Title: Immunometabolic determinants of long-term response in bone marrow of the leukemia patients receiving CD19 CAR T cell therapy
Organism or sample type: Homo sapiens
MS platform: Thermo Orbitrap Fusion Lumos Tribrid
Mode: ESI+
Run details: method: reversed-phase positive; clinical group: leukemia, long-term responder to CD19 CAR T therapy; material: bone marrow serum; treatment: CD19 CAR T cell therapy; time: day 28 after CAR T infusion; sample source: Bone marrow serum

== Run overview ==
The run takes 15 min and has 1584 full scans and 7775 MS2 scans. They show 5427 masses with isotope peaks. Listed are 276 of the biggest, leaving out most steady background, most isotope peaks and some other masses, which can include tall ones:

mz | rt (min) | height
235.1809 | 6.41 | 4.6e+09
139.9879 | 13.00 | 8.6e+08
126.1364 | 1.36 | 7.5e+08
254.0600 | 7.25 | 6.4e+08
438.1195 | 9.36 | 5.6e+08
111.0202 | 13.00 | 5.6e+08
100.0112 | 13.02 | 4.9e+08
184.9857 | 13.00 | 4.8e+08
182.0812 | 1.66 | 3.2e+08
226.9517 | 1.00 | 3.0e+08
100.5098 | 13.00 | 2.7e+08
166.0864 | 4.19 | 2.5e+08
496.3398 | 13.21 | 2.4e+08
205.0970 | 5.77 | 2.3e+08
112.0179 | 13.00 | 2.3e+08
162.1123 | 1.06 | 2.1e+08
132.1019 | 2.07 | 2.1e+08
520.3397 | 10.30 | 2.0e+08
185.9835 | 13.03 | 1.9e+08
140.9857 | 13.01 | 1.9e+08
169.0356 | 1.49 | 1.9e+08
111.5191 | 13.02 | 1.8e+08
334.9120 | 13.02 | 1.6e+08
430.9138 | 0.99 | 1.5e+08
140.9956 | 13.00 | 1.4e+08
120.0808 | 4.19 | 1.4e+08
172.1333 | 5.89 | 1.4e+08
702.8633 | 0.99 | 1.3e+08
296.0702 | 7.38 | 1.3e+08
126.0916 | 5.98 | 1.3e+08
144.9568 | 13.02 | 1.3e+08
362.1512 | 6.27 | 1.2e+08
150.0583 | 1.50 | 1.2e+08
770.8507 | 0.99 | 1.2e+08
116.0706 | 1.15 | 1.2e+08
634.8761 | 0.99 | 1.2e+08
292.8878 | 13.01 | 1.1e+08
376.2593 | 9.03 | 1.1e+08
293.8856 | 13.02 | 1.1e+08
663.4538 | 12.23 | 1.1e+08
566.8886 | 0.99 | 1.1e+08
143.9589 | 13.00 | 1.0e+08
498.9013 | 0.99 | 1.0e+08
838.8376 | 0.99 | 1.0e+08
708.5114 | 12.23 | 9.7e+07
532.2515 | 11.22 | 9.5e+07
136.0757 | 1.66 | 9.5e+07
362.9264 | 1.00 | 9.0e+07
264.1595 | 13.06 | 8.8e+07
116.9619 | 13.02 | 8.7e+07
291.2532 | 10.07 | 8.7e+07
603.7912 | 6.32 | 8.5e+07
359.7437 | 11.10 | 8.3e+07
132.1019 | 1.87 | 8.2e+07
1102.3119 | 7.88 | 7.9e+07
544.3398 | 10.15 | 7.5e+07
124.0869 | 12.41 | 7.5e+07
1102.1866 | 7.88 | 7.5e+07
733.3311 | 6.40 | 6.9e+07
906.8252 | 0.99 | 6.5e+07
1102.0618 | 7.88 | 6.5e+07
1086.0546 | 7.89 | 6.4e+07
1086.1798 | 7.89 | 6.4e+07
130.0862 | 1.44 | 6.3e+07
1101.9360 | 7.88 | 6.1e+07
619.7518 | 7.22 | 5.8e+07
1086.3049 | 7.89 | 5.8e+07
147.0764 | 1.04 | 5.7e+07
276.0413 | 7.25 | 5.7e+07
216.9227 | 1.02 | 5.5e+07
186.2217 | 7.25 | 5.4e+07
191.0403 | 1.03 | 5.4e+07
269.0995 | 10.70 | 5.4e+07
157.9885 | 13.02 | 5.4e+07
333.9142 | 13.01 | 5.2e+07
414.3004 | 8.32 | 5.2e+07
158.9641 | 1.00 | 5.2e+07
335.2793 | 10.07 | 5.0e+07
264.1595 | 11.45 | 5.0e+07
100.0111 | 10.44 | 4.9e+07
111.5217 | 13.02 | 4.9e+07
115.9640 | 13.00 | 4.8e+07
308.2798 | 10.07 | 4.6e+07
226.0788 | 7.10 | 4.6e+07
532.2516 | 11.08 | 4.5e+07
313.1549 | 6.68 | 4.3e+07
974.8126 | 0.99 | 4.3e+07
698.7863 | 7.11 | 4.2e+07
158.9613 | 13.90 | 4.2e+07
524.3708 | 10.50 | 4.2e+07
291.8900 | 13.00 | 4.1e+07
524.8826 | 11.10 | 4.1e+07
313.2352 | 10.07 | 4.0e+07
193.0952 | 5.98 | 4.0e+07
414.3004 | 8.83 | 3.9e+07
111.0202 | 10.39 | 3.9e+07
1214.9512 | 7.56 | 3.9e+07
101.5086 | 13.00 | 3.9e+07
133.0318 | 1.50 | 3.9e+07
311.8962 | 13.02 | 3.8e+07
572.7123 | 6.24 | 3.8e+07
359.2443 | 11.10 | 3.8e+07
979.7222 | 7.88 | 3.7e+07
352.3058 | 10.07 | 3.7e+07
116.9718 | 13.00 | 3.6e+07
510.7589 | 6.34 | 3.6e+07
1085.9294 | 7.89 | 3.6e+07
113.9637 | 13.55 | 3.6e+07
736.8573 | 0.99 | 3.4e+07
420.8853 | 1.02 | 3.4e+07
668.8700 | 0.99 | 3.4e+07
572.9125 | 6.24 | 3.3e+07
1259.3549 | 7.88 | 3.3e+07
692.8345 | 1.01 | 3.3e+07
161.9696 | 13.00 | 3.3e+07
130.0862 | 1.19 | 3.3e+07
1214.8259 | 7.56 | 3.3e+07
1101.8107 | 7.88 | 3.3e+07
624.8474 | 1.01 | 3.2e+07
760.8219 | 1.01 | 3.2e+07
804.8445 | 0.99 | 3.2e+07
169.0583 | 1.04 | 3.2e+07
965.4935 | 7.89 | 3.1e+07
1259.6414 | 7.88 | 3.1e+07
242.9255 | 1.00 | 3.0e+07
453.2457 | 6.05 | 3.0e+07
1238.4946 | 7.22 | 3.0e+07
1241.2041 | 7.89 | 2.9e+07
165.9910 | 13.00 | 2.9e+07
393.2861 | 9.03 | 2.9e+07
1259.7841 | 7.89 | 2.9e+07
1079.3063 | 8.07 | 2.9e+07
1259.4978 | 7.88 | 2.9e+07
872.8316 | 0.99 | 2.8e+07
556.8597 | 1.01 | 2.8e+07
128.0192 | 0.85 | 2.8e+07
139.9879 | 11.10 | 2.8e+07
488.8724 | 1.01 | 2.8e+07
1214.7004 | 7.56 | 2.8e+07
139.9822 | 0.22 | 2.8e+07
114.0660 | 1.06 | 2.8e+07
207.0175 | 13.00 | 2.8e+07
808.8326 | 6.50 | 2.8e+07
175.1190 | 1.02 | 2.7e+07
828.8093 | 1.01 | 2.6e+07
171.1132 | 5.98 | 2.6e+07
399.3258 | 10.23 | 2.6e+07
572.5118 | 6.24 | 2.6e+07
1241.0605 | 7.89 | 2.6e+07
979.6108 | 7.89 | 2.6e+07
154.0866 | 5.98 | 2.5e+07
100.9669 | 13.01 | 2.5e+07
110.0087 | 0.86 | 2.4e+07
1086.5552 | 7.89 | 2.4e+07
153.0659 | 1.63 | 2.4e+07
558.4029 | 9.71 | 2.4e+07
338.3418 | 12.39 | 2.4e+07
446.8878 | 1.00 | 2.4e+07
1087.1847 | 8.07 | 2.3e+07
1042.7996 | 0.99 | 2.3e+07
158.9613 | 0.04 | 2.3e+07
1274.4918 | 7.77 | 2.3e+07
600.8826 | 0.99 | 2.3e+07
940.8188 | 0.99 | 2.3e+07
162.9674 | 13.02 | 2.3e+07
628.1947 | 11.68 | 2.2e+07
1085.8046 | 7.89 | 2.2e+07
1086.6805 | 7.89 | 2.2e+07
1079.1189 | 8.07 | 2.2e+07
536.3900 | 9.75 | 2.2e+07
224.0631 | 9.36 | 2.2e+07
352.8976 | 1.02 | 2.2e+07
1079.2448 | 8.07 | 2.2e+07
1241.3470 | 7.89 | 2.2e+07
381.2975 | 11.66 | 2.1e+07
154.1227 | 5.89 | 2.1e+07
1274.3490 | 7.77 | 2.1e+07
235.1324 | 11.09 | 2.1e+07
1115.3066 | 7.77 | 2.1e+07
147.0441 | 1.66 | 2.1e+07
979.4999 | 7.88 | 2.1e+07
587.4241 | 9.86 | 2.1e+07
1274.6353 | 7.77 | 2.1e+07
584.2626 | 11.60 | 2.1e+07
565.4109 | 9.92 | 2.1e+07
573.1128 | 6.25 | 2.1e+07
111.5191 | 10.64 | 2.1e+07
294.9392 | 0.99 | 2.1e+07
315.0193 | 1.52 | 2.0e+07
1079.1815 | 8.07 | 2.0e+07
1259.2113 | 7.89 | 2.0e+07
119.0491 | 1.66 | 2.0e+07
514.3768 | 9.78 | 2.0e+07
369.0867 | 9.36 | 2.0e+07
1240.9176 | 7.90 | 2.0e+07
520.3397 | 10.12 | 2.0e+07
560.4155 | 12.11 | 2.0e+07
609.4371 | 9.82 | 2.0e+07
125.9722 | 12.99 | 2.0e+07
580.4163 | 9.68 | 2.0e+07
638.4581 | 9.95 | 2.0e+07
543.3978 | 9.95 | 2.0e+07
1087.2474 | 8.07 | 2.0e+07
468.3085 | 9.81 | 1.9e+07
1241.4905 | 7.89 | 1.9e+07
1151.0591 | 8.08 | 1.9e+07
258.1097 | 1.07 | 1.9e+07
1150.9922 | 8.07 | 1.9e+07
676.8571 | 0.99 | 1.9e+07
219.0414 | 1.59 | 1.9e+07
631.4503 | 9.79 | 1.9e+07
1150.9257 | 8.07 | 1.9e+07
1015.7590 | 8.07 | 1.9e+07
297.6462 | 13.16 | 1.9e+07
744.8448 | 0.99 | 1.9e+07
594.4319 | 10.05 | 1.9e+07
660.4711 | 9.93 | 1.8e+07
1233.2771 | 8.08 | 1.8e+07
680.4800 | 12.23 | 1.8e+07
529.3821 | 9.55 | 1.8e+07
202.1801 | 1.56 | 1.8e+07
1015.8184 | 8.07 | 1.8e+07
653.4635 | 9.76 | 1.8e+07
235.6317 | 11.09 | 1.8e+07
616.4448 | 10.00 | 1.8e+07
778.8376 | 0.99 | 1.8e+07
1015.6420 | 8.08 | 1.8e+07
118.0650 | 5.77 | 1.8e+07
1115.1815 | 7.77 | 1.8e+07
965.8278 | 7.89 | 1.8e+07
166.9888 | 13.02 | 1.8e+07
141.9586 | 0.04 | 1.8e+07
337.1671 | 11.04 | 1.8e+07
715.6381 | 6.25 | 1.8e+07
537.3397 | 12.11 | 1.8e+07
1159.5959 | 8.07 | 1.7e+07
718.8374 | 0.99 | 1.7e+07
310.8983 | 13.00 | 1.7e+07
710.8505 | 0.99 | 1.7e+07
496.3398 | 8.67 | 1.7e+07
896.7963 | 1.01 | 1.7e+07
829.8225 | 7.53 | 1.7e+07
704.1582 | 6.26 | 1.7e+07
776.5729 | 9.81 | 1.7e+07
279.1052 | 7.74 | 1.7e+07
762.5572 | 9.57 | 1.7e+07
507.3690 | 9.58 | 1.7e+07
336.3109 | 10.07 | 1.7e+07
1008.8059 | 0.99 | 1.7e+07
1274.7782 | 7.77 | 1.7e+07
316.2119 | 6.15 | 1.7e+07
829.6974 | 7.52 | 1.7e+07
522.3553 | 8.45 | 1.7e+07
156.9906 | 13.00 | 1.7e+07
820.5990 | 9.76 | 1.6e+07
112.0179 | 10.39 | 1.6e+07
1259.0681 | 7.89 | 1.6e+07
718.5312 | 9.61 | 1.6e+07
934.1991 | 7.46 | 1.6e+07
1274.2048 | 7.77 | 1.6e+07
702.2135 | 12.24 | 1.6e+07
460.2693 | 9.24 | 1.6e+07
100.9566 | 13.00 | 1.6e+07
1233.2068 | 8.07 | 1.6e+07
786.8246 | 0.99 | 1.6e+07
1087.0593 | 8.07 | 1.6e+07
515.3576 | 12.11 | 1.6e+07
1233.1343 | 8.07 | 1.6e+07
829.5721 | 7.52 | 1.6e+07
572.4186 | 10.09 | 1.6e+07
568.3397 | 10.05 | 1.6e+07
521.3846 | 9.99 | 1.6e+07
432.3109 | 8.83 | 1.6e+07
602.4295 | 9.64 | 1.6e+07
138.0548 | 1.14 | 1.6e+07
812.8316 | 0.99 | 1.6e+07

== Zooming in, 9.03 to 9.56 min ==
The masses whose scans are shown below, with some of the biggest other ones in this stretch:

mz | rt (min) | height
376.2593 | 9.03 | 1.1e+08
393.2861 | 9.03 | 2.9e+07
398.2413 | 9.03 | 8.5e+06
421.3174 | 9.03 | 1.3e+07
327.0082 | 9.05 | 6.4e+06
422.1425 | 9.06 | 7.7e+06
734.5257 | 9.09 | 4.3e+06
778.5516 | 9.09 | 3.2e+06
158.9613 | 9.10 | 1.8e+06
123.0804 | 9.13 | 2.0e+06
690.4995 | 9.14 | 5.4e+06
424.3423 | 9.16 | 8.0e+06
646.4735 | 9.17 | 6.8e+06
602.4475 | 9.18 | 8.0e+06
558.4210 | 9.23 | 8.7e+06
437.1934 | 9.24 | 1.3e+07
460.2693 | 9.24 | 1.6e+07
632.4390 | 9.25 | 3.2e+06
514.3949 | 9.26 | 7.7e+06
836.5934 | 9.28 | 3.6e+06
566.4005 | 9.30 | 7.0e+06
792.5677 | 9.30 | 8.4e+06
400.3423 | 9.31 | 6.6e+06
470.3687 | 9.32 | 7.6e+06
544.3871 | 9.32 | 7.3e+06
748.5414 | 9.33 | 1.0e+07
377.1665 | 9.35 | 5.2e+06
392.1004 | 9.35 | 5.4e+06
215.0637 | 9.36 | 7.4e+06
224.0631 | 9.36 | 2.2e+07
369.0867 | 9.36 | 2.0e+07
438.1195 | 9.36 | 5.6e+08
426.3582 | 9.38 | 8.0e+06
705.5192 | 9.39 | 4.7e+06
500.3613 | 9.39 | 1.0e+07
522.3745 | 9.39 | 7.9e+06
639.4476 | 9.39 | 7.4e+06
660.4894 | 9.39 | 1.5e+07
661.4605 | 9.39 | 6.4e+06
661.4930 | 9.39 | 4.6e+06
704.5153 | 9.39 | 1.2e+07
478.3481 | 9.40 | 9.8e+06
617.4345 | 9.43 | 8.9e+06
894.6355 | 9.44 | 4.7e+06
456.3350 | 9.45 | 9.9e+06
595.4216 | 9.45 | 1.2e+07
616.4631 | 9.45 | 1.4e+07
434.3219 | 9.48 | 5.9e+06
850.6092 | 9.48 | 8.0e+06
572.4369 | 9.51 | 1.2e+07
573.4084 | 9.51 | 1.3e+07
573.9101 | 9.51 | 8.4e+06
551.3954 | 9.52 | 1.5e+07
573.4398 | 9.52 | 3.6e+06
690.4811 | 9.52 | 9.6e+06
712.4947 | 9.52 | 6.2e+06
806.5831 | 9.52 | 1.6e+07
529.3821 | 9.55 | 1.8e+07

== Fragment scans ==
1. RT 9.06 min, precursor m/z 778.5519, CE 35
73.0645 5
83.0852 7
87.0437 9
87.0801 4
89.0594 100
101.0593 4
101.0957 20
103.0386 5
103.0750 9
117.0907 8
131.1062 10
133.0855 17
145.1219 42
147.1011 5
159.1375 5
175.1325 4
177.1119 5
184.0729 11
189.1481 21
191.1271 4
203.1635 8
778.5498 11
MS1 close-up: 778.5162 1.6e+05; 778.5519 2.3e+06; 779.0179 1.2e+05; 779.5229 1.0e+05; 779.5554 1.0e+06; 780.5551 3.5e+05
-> Fragments with one fitting formula: 159.1375 C9H19O2+, 145.1219 C8H17O2+, 133.0855 C6H13O3+, 131.1062 C7H15O2+, 117.0907 C6H13O2+, 103.0750 C5H11O2+, 101.0957 C6H13O+, 89.0594 C4H9O2+, 87.0437 C4H7O2+, 83.0852 C6H11+, 73.0645 C4H9O+. Often a marker: 133.0855 (polyethylene glycol unit), 89.0594 (polyethylene glycol unit); isomers are possible.

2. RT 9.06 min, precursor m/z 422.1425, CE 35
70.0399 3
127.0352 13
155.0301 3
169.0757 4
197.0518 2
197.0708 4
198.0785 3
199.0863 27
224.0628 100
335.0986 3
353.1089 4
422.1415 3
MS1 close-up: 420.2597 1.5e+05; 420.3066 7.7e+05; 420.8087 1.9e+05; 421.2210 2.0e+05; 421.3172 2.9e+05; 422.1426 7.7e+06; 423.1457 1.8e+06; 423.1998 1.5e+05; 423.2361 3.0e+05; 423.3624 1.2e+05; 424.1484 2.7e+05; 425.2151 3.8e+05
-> [M+H]+ of C22H17F2N5O2; a weak lead is CC(c1cc(-c2ccc(C#N)cc2)no1)C(O)(Cn1cncn1)c1ccc(F)cc1F or something close to it. Likely class: Benzene and substituted derivatives.
Annotated peaks: 127.0352 = C7H5F2+; 224.0628 = C10H8F2N3O+; 353.1089 = C20H15F2N2O2+ (C2H3N3 lost); 422.1415 = C22H18F2N5O2+ precursor
Chance of each structure for C22H17F2N5O2 [M+H]+: 0.17 CC(c1cc(-c2ccc(C#N)cc2)no1)C(O)(Cn1cncn1)c1ccc(F)cc1F; 0.11 CC(c1nc(-c2ccc(C#N)cc2)co1)C(O)(Cn1cncn1)c1ccc(F)cc1F (in silico); 0.72 other

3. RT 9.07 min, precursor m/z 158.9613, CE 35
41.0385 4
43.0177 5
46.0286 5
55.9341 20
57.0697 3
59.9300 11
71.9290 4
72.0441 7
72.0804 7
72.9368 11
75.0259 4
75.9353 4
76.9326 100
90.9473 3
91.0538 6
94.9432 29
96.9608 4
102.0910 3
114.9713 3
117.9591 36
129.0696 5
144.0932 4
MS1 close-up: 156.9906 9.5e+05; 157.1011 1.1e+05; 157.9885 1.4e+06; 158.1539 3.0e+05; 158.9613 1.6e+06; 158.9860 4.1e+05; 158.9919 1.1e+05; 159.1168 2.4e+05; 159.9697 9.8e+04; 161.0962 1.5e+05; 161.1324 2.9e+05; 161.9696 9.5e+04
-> No confident match or formula.

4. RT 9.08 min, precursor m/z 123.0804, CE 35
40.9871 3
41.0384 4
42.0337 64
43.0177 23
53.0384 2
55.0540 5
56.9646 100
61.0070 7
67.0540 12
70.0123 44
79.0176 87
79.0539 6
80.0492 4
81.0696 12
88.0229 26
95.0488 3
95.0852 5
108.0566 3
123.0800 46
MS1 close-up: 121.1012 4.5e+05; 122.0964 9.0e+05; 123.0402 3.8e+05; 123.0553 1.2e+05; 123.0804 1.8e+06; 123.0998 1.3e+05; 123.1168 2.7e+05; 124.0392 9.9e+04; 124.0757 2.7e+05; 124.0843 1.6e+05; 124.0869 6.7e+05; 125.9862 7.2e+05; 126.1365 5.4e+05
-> Likely formula C8H10O ([M+H]+, ion C8H11O+). Much of the strong signal is not assigned to this ion.

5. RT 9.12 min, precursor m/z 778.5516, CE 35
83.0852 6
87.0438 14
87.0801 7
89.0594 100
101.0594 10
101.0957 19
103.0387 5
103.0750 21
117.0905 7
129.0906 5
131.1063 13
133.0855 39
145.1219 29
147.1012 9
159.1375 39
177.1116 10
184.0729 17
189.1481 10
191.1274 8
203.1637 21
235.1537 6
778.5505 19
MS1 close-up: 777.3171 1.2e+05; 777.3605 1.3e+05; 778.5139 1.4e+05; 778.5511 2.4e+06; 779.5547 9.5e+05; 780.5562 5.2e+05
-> Fragments with one fitting formula: 159.1375 C9H19O2+, 147.1012 C7H15O3+, 145.1219 C8H17O2+, 133.0855 C6H13O3+, 131.1063 C7H15O2+, 129.0906 C7H13O2+, 117.0905 C6H13O2+, 103.0750 C5H11O2+, 103.0387 C4H7O3+, 101.0957 C6H13O+, 101.0594 C5H9O2+, 89.0594 C4H9O2+, 87.0801 C5H11O+, 87.0438 C4H7O2+, 83.0852 C6H11+. Often a marker: 133.0855 (polyethylene glycol unit), 89.0594 (polyethylene glycol unit); isomers are possible.

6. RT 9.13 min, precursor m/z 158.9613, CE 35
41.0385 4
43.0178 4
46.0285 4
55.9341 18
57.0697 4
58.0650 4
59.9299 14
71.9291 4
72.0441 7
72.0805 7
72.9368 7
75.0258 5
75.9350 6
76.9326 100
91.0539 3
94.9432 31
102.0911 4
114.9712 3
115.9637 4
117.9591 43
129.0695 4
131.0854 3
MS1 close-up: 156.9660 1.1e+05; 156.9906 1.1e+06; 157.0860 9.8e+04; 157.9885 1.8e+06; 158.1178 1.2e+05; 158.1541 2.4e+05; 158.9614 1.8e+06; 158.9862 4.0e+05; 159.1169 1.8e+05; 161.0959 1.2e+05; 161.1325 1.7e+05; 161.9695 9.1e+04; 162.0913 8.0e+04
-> Not annotated.

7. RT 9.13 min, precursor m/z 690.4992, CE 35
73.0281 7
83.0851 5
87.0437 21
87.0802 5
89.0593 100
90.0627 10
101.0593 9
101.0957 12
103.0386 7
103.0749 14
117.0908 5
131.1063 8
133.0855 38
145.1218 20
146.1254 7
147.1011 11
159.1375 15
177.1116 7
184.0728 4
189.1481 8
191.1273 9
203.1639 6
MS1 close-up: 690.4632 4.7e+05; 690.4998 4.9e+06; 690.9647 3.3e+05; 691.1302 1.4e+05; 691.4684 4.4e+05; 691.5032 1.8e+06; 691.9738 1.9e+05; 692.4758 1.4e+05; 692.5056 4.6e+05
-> Likely formula C33H68O13 ([M+NH4]+, ion C33H72NO13+). Likely class: Organooxygen compounds.
Annotated peaks: 73.0281 = C3H5O2+; 83.0851 = C6H11+; 87.0437 = C4H7O2+; 87.0802 = C5H11O+; 89.0593 = C4H9O2+; 101.0593 = C5H9O2+; 101.0957 = C6H13O+; 103.0386 = C4H7O3+; 103.0749 = C5H11O2+; 117.0908 = C6H13O2+; 131.1063 = C7H15O2+; 133.0855 = C6H13O3+; 145.1218 = C8H17O2+; 147.1011 = C7H15O3+; 159.1375 = C9H19O2+; 177.1116 = C8H17O4+; 189.1481 = C10H21O3+; 191.1273 = C9H19O4+; 203.1639 = C11H23O3+

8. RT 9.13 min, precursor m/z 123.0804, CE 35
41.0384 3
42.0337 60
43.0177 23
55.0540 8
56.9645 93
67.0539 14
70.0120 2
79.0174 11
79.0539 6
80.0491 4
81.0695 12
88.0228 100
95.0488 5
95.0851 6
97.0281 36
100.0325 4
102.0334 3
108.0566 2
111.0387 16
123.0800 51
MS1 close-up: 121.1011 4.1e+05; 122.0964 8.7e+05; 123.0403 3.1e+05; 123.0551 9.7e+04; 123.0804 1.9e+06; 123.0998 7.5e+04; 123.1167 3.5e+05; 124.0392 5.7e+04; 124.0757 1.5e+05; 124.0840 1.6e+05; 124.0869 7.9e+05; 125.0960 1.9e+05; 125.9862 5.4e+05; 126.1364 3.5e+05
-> Likely formula C8H10O ([M+H]+, ion C8H11O+). Much of the strong signal is not assigned to this ion.

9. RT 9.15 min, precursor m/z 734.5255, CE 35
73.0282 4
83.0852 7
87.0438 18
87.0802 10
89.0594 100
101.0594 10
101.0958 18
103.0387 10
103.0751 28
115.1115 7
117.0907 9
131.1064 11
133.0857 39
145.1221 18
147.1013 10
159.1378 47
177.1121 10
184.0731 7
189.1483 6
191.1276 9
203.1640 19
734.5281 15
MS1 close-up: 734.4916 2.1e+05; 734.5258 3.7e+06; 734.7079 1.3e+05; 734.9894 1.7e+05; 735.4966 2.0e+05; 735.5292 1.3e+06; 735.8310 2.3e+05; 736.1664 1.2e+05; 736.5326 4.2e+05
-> Best ion formula, uncertain: C35H76NO14+. Likely class: Organooxygen compounds.
Annotated peaks: 73.0282 = C3H5O2+; 83.0852 = C6H11+; 87.0438 = C4H7O2+; 87.0802 = C5H11O+; 89.0594 = C4H9O2+; 101.0594 = C5H9O2+; 101.0958 = C6H13O+; 103.0387 = C4H7O3+; 103.0751 = C5H11O2+; 115.1115 = C7H15O+; 117.0907 = C6H13O2+; 131.1064 = C7H15O2+; 133.0857 = C6H13O3+; 145.1221 = C8H17O2+; 147.1013 = C7H15O3+; 159.1378 = C9H19O2+; 177.1121 = C8H17O4+; 189.1483 = C10H21O3+; 191.1276 = C9H19O4+; 203.1640 = C11H23O3+; 734.5281 = C35H76NO14+ precursor

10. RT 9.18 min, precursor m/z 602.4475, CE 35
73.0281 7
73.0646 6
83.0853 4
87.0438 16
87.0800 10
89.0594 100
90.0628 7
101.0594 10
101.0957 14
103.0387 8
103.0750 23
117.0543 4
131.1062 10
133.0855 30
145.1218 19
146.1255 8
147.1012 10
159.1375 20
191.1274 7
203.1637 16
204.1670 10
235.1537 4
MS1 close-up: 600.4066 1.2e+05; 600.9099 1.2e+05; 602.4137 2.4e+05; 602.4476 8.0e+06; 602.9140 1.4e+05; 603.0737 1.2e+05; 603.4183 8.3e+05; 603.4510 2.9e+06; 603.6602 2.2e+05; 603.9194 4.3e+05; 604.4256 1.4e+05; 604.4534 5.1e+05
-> Likely formula C29H60O11 ([M+NH4]+, ion C29H64NO11+). Likely class: Organooxygen compounds.
Annotated peaks: 73.0281 = C3H5O2+; 73.0646 = C4H9O+; 83.0853 = C6H11+; 87.0438 = C4H7O2+; 87.0800 = C5H11O+; 89.0594 = C4H9O2+; 101.0594 = C5H9O2+; 101.0957 = C6H13O+; 103.0387 = C4H7O3+; 103.0750 = C5H11O2+; 117.0543 = C5H9O3+; 131.1062 = C7H15O2+; 133.0855 = C6H13O3+; 145.1218 = C8H17O2+; 147.1012 = C7H15O3+; 159.1375 = C9H19O2+; 191.1274 = C9H19O4+; 203.1637 = C11H23O3+; 235.1537 = C11H23O5+

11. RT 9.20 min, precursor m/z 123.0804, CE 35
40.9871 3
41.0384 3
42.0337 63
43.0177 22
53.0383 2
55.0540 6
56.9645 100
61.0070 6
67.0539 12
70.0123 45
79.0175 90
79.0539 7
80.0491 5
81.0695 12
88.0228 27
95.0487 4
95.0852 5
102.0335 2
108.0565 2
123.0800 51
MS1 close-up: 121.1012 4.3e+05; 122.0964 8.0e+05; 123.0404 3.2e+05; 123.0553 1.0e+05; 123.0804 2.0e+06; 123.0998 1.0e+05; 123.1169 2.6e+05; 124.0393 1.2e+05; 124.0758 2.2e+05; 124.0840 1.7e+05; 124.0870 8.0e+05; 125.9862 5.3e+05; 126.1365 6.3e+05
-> Likely formula C8H10O ([M+H]+, ion C8H11O+). Much of the strong signal is not assigned to this ion.

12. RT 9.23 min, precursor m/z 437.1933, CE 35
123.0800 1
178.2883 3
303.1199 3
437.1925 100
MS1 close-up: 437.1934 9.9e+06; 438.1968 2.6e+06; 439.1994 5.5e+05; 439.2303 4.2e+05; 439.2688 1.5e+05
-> Likely Dimethyldibenzylidene sorbitol, Cc1ccc(C2OC3COC(c4ccc(C)c(C)c4)OC3C(C(O)CO)O2)cc1C or a close isomer (C24H30O6, [M+Na]+). A better scan would help confirm this.
Annotated peaks: 123.0800 = C8H11O+; 303.1199 = C15H20NaO5+; 437.1925 = C24H30NaO6+ precursor
Chance of each structure for C24H30O6 [M+Na]+: 0.28 Dimethyldibenzylidene sorbitol, Cc1ccc(C2OC3COC(c4ccc(C)c(C)c4)OC3C(C(O)CO)O2)cc1C; 0.14 CCc1ccc(C2OC3COC(c4ccc(CC)cc4)OC3C(C(O)CO)O2)cc1; 0.04 Cc1ccc(C2OC3COC(c4ccc(C)cc4C)OC3C(C(O)CO)O2)c(C)c1; 0.54 other

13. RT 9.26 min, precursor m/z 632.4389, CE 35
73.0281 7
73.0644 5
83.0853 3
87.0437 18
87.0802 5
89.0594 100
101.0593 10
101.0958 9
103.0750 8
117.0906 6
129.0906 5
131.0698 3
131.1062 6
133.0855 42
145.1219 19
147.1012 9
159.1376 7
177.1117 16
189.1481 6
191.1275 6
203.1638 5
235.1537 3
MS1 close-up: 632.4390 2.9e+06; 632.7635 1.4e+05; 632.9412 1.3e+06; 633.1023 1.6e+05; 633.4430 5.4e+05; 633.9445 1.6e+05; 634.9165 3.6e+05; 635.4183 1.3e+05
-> Fragments with one fitting formula: 159.1376 C9H19O2+, 147.1012 C7H15O3+, 145.1219 C8H17O2+, 133.0855 C6H13O3+, 131.1062 C7H15O2+, 117.0906 C6H13O2+, 103.0750 C5H11O2+, 101.0958 C6H13O+, 101.0593 C5H9O2+, 89.0594 C4H9O2+, 87.0437 C4H7O2+, 73.0281 C3H5O2+. Often a marker: 133.0855 (polyethylene glycol unit), 89.0594 (polyethylene glycol unit); isomers are possible.

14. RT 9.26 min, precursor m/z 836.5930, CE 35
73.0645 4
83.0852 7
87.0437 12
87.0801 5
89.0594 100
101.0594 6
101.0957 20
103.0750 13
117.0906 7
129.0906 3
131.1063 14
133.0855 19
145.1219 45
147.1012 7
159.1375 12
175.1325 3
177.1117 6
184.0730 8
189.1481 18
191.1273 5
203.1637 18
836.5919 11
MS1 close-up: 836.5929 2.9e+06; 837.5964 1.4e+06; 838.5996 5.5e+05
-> Likely formula C40H82O16 ([M+NH4]+, ion C40H86NO16+). Likely class: Organooxygen compounds.
Annotated peaks: 73.0645 = C4H9O+; 83.0852 = C6H11+; 87.0437 = C4H7O2+; 87.0801 = C5H11O+; 89.0594 = C4H9O2+; 101.0594 = C5H9O2+; 101.0957 = C6H13O+; 103.0750 = C5H11O2+; 117.0906 = C6H13O2+; 131.1063 = C7H15O2+; 133.0855 = C6H13O3+; 145.1219 = C8H17O2+; 147.1012 = C7H15O3+; 159.1375 = C9H19O2+; 177.1117 = C8H17O4+; 189.1481 = C10H21O3+; 191.1273 = C9H19O4+; 203.1637 = C11H23O3+; 836.5919 = C40H86NO16+ precursor

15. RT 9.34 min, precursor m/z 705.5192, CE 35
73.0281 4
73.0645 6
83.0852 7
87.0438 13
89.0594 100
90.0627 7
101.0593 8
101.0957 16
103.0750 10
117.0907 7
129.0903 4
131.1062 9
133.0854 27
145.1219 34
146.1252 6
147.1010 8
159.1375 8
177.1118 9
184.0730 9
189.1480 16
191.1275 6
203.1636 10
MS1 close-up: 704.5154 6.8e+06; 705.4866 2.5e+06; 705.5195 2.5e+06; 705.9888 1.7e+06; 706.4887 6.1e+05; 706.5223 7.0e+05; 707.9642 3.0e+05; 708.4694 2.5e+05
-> Likely formula C34H70O13 ([M+NH4]+, ion C34H74NO13+). Likely class: Organooxygen compounds. What was isolated is the M+1 isotope of that ion. The spectrum may be mixed.

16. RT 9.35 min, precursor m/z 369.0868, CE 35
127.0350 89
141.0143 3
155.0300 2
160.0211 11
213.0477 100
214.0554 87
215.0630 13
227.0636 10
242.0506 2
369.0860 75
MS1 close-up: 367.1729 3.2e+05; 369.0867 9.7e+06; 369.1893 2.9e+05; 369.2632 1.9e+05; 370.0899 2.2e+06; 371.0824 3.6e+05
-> Ranked ion formulas (unconfirmed): C20H15F2N2OS+, score 0.55. If right, neutral C20H14F2N2OS, [M+H]+. Assuming C20H15F2N2OS+: peaks explained: 215.0630 C12H11N2S+, 160.0211 C9H6NS+, 127.0350 C7H5F2+.

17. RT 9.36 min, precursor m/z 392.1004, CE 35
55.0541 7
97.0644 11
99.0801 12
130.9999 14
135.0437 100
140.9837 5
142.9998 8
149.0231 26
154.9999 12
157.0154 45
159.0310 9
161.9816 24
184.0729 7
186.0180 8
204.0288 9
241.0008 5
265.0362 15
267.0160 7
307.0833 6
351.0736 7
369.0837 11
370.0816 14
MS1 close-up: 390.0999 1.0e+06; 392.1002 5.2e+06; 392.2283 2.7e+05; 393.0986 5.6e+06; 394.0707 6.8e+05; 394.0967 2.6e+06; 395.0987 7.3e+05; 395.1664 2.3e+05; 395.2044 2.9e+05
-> Ranked ion formulas (unconfirmed): C18H19ClN3O5+, score 0.09. Fragments with one fitting formula: 99.0801 C6H11O+, 97.0644 C6H9O+, 55.0541 C4H7+.

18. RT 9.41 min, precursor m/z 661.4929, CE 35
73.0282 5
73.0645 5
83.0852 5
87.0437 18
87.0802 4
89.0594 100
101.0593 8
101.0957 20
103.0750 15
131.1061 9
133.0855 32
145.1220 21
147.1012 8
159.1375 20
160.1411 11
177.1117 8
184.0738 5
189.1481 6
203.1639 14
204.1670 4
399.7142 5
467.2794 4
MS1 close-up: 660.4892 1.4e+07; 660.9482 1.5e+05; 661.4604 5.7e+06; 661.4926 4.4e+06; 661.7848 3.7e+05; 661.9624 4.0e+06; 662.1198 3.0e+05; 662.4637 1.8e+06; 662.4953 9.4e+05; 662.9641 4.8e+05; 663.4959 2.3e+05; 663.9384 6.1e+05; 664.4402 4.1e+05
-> Likely formula C32H66O12 ([M+NH4]+, ion C32H70NO12+). Likely class: Organooxygen compounds. What was isolated is the M+1 isotope of that ion. The spectrum may be mixed.

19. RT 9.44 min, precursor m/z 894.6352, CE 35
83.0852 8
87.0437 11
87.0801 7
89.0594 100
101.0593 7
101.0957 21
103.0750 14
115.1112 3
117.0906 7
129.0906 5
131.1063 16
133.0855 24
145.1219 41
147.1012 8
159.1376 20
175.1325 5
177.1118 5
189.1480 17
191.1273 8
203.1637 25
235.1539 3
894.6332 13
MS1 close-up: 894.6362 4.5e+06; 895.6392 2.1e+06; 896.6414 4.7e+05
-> Best ion formula, uncertain: C43H92NO17+.
Annotated peaks: 83.0852 = C6H11+; 87.0437 = C4H7O2+; 87.0801 = C5H11O+; 89.0594 = C4H9O2+; 101.0593 = C5H9O2+; 101.0957 = C6H13O+; 103.0750 = C5H11O2+; 117.0906 = C6H13O2+; 129.0906 = C7H13O2+; 131.1063 = C7H15O2+; 133.0855 = C6H13O3+; 145.1219 = C8H17O2+; 147.1012 = C7H15O3+; 159.1376 = C9H19O2+; 175.1325 = C9H19O3+; 177.1118 = C8H17O4+; 189.1480 = C10H21O3+; 191.1273 = C9H19O4+; 203.1637 = C11H23O3+; 894.6332 = C43H92NO17+ precursor

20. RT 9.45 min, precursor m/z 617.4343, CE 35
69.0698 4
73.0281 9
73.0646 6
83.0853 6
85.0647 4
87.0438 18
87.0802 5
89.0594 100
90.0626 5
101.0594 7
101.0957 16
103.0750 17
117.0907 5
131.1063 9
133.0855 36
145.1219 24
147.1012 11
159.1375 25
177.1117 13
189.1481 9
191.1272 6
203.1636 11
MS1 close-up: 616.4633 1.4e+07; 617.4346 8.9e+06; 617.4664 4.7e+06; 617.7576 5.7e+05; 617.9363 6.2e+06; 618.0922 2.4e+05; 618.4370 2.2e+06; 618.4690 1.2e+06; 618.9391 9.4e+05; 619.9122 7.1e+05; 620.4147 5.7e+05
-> Reads as multiply charged ion. This ion alone may not settle the call. The spectrum may be mixed.

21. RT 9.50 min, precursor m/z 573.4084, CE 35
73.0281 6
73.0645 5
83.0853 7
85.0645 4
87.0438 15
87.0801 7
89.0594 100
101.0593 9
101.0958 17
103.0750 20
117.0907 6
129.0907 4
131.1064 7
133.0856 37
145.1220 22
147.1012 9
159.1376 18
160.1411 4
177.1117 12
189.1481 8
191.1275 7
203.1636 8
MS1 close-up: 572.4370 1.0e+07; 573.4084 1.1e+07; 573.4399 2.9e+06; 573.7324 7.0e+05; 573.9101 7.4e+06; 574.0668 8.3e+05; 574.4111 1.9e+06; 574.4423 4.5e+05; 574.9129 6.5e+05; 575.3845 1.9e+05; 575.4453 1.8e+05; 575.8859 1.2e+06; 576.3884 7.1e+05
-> Reads as multiply charged ion. This ion alone may not settle the call. The spectrum may be mixed.

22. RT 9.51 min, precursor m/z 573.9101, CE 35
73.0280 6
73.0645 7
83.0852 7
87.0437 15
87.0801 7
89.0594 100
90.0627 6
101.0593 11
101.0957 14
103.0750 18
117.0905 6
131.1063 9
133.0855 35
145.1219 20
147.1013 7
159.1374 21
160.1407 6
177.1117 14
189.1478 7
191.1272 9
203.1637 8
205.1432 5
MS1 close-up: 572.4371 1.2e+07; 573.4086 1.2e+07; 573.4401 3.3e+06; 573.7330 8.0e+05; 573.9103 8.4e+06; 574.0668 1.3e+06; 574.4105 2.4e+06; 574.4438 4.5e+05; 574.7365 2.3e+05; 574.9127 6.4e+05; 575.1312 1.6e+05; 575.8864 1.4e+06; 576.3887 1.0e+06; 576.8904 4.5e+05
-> Fragments with one fitting formula: 159.1374 C9H19O2+, 147.1013 C7H15O3+, 145.1219 C8H17O2+, 133.0855 C6H13O3+, 131.1063 C7H15O2+, 117.0905 C6H13O2+, 103.0750 C5H11O2+, 101.0957 C6H13O+, 101.0593 C5H9O2+, 89.0594 C4H9O2+, 87.0801 C5H11O+, 87.0437 C4H7O2+, 83.0852 C6H11+, 73.0645 C4H9O+, 73.0280 C3H5O2+. Often a marker: 133.0855 (polyethylene glycol unit), 89.0594 (polyethylene glycol unit); isomers are possible. The spectrum may be mixed.

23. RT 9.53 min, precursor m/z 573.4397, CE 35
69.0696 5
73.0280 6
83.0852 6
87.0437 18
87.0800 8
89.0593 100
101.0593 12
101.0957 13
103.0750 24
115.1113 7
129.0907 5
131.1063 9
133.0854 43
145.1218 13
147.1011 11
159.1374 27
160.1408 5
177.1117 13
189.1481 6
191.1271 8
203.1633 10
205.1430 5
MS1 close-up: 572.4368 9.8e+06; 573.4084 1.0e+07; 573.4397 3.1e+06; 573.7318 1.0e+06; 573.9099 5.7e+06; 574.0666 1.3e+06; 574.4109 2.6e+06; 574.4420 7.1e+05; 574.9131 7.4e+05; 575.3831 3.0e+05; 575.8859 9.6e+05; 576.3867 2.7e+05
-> Likely formula C28H58O10 ([M+NH4]+, ion C28H62NO10+). What was isolated is the M+1 isotope of that ion. The spectrum may be mixed.

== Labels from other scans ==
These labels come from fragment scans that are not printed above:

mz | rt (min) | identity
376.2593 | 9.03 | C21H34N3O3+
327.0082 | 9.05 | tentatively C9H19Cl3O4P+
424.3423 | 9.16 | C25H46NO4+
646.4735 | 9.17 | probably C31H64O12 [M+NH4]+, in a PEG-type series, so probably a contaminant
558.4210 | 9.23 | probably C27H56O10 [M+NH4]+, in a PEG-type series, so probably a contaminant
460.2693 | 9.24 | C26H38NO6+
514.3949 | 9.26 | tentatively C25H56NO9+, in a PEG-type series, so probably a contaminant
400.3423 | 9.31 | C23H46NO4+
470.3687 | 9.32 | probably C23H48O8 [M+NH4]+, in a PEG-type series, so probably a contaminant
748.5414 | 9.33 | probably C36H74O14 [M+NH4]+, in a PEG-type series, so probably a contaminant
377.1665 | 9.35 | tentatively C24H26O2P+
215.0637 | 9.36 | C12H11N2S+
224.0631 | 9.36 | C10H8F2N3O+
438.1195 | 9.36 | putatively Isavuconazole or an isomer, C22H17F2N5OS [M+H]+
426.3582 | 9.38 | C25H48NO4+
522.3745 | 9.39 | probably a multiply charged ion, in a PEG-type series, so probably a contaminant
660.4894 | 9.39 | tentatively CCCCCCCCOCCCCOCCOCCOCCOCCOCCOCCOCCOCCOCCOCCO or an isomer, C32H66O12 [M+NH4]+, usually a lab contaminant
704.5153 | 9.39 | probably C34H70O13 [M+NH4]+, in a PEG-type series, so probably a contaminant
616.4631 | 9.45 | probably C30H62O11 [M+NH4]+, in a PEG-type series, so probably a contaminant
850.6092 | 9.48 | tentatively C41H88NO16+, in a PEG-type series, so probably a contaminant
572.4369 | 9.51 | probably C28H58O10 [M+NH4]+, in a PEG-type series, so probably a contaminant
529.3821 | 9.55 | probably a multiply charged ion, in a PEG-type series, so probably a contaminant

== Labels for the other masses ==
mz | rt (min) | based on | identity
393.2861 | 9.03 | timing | probably [M+NH4]+ of the molecule that gives 376.2593 (C21H33N3O3)
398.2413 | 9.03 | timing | probably [M+Na]+ of the molecule that gives 376.2593 (C21H33N3O3)
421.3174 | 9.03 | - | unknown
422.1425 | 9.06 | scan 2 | tentatively CC(c1cc(-c2ccc(C#N)cc2)no1)C(O)(Cn1cncn1)c1ccc(F)cc1F or an isomer, C22H17F2N5O2 [M+H]+
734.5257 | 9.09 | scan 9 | tentatively C35H76NO14+, in a PEG-type series, so probably a contaminant
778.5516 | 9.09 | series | probably an ethoxylated polymer, in a series with steps of C2H4O
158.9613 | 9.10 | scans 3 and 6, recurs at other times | unknown (perhaps background, or a peak's tail)
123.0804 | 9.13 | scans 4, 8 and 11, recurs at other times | probably C8H10O [M+H]+ (the spectrum may be mixed) (perhaps background, or a peak's tail)
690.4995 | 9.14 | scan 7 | probably C33H68O13 [M+NH4]+, in a PEG-type series, so probably a contaminant
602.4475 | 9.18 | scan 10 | probably C29H60O11 [M+NH4]+, in a PEG-type series, so probably a contaminant
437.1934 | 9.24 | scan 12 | likely Dimethyldibenzylidene sorbitol or an isomer, C24H30O6 [M+Na]+
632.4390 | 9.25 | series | probably an ethoxylated polymer, in a series with steps of C2H4O
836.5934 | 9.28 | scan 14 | probably C40H82O16 [M+NH4]+, in a PEG-type series, so probably a contaminant
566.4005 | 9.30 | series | probably an ethoxylated polymer, in a series with steps of C2H4O
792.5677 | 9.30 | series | probably an ethoxylated polymer, in a series with steps of C2H4O
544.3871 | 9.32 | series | probably an ethoxylated polymer, in a series with steps of C2H4O
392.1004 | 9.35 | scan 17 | unknown
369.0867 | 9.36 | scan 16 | unknown
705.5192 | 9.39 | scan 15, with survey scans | probably an isotope peak of 704.5153
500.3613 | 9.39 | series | probably an ethoxylated polymer, in a series with steps of C2H4O
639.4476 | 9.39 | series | probably an ethoxylated polymer, in a series with steps of C2H4O
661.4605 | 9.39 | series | probably an ethoxylated polymer, in a series with steps of C2H4O
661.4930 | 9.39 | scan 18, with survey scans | probably an isotope peak of 660.4894
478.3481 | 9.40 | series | probably an ethoxylated polymer, in a series with steps of C2H4O
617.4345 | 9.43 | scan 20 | probably a multiply charged ion, in a PEG-type series, so probably a contaminant
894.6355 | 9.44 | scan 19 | tentatively C43H92NO17+, in a PEG-type series, so probably a contaminant
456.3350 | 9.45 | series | probably an ethoxylated polymer, in a series with steps of C2H4O
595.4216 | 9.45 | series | probably an ethoxylated polymer, in a series with steps of C2H4O
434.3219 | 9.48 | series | probably an ethoxylated polymer, in a series with steps of C2H4O
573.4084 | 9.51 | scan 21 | probably a multiply charged ion, in a PEG-type series, so probably a contaminant
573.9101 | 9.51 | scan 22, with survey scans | probably an isotope peak of 573.4084
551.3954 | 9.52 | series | probably an ethoxylated polymer, in a series with steps of C2H4O
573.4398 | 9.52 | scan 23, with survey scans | probably an isotope peak of 572.4369
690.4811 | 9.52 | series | probably an ethoxylated polymer, in a series with steps of C2H4O
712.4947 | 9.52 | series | probably an ethoxylated polymer, in a series with steps of C2H4O
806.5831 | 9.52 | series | probably an ethoxylated polymer, in a series with steps of C2H4O

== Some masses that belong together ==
- At 9.03 min, 3 masses probably come from one molecule, C21H33N3O3: 376.2593 [M+H]+, 398.2413 [M+Na]+ and 393.2861 [M+NH4]+.